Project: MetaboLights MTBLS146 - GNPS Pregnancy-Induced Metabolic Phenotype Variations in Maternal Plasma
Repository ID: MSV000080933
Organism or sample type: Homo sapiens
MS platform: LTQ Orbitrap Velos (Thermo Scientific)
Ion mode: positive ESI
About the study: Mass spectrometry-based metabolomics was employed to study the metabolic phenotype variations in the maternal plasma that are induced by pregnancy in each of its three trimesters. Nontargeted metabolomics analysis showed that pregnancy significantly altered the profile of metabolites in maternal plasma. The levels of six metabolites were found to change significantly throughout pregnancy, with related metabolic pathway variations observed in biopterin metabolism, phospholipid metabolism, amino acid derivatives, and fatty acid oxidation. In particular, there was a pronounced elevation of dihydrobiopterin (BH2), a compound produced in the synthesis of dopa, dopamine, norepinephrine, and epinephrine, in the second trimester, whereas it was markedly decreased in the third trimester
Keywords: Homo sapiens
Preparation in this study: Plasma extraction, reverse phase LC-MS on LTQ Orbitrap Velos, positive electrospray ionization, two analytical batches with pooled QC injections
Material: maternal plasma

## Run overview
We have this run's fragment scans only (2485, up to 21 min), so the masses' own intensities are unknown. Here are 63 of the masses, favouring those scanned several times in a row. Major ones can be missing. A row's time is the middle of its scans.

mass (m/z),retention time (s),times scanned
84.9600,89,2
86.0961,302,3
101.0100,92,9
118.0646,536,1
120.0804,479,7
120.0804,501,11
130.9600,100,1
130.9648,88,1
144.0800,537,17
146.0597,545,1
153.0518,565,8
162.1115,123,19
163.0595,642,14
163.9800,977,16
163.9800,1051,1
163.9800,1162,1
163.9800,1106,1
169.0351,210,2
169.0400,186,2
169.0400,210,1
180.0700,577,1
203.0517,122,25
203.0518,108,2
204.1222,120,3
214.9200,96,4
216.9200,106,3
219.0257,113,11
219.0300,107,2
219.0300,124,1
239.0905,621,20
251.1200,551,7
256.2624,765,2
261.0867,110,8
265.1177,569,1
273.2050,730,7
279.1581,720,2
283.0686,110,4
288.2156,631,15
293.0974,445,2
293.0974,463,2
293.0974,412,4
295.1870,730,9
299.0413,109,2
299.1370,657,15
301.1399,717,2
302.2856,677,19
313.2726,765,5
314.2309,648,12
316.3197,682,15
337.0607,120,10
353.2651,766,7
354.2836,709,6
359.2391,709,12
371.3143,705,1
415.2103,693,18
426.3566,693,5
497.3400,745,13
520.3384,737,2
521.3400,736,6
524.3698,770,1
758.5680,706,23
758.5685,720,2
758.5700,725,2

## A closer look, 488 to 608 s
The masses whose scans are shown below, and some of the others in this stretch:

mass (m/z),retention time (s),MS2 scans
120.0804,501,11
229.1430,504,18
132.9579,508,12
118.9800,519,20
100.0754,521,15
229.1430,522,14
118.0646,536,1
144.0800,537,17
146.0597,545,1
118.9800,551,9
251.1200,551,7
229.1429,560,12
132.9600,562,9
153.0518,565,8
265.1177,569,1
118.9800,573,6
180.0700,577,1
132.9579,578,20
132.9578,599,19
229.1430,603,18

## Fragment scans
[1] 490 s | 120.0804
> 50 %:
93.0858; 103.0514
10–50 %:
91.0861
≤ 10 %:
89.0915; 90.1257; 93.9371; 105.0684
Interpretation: Tentative composition C8H10N+. This scan alone may not settle the call. Much of the strong signal is not assigned to this ion.

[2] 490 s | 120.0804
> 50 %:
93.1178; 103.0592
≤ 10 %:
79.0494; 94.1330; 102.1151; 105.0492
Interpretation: Tentative composition C8H10N+. This scan alone may not settle the call. Much of the strong signal is not assigned to this ion.

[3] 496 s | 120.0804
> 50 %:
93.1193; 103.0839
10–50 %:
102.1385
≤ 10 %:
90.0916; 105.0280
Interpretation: Tentative composition C8H10N+. This scan alone may not settle the call. Much of the strong signal is not assigned to this ion.

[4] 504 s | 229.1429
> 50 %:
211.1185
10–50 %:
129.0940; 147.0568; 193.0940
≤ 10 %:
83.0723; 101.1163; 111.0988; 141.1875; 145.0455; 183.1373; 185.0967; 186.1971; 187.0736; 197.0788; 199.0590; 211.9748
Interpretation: Tentative composition C12H21O4+. This scan alone may not settle the call. Much of the strong signal is not assigned to this ion.

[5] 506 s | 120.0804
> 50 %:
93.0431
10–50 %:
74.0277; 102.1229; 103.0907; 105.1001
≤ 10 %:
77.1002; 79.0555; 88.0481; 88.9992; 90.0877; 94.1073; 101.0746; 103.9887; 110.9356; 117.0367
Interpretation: Tentative composition C8H10N+. This scan alone may not settle the call. Much of the strong signal is not assigned to this ion.

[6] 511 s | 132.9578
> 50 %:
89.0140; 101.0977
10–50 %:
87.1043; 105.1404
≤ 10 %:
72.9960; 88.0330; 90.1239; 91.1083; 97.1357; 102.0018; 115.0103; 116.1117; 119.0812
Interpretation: Likely inorganic or metal-containing ion. This scan alone may not settle the call.

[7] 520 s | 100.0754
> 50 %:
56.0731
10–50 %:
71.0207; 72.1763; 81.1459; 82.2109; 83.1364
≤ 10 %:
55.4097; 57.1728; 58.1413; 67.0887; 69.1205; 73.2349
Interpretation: Tentative composition C5H10NO+. This scan alone may not settle the call. Much of the strong signal is not assigned to this ion.

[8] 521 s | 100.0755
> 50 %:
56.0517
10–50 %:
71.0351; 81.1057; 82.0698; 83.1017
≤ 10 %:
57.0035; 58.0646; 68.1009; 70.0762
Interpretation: Ion formula C5H10NO+; adduct and structure open. Much of the strong signal is not assigned to this ion.

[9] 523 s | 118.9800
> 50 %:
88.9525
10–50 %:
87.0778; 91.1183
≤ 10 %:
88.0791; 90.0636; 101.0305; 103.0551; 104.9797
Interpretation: Likely inorganic or metal-containing ion. This scan alone may not settle the call.

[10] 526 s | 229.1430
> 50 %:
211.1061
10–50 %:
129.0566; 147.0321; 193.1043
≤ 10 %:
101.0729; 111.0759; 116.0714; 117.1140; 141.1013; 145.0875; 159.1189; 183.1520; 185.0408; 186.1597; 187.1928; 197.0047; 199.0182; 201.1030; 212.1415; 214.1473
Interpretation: Tentative composition C12H21O4+. This scan alone may not settle the call. Much of the strong signal is not assigned to this ion.

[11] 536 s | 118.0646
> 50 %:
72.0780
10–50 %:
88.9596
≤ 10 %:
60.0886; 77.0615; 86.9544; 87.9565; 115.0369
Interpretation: Tentative composition C8H8N+. This scan alone may not settle the call. Much of the strong signal is not assigned to this ion.

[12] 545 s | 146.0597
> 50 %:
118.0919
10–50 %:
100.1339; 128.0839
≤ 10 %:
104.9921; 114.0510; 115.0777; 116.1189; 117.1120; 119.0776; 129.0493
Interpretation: Tentative composition C9H8NO+. This scan alone may not settle the call. Much of the strong signal is not assigned to this ion.

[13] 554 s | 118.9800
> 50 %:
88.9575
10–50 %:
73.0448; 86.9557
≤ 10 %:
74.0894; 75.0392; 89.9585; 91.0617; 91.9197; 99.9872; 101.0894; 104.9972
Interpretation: Likely inorganic or metal-containing ion. This scan alone may not settle the call.

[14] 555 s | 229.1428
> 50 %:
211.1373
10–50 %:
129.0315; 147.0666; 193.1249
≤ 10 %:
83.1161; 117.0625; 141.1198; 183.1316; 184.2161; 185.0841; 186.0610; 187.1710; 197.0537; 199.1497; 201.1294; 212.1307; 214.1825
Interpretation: Tentative composition C12H21O4+. This scan alone may not settle the call. Much of the strong signal is not assigned to this ion.

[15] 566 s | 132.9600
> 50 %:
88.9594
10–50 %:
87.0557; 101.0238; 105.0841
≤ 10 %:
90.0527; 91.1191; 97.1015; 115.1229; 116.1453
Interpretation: Likely inorganic or metal-containing ion. This scan alone may not settle the call.

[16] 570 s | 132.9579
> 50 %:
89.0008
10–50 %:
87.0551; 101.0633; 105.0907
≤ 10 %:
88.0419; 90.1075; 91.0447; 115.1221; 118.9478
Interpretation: Likely inorganic or metal-containing ion. This scan alone may not settle the call.

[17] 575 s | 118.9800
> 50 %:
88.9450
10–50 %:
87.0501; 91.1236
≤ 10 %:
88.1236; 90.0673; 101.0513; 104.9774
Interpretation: Likely inorganic or metal-containing ion. This scan alone may not settle the call.

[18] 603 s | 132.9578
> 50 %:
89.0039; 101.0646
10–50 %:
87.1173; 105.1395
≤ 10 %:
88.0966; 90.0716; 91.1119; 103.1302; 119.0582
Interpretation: Likely inorganic or metal-containing ion. This scan alone may not settle the call.

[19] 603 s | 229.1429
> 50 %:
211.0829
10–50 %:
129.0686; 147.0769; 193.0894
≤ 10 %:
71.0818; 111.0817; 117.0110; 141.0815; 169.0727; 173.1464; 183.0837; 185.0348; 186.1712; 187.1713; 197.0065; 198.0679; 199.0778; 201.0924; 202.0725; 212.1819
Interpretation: Tentative composition C12H21O4+. This scan alone may not settle the call. Much of the strong signal is not assigned to this ion.

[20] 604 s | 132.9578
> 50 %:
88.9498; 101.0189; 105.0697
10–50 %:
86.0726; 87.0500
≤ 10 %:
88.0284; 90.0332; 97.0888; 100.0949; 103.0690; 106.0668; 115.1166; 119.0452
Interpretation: Likely inorganic or metal-containing ion. This scan alone may not settle the call.

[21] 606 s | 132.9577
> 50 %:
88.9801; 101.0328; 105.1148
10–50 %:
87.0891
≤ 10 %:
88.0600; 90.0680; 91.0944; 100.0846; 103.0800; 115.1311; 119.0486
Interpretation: Likely inorganic or metal-containing ion. This scan alone may not settle the call.

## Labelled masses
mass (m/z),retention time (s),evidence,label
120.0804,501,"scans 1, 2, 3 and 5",tentatively C8H10N+ (the spectrum may be mixed)
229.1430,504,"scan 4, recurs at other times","tentatively C12H21O4+ (the spectrum may be mixed) (perhaps background, or a peak's tail)"
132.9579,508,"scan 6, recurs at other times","probably an inorganic or metal-containing ion (perhaps background, or a peak's tail)"
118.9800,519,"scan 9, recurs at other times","probably an inorganic or metal-containing ion (perhaps background, or a peak's tail)"
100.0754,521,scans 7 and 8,tentatively C5H10NO+ (the spectrum may be mixed)
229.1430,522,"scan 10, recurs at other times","tentatively C12H21O4+ (the spectrum may be mixed) (perhaps background, or a peak's tail)"
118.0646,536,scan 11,tentatively C8H8N+ (the spectrum may be mixed)
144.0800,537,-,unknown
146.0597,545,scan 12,tentatively C9H8NO+ (the spectrum may be mixed)
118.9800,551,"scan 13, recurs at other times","probably an inorganic or metal-containing ion (perhaps background, or a peak's tail)"
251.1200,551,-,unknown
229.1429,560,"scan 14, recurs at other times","tentatively C12H21O4+ (the spectrum may be mixed) (perhaps background, or a peak's tail)"
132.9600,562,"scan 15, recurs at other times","probably an inorganic or metal-containing ion (perhaps background, or a peak's tail)"
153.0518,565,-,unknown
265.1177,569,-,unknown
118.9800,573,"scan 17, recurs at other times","probably an inorganic or metal-containing ion (perhaps background, or a peak's tail)"
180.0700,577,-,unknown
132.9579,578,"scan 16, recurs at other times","probably an inorganic or metal-containing ion (perhaps background, or a peak's tail)"
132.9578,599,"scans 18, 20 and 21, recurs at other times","probably an inorganic or metal-containing ion (perhaps background, or a peak's tail)"
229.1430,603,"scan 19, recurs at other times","tentatively C12H21O4+ (the spectrum may be mixed) (perhaps background, or a peak's tail)"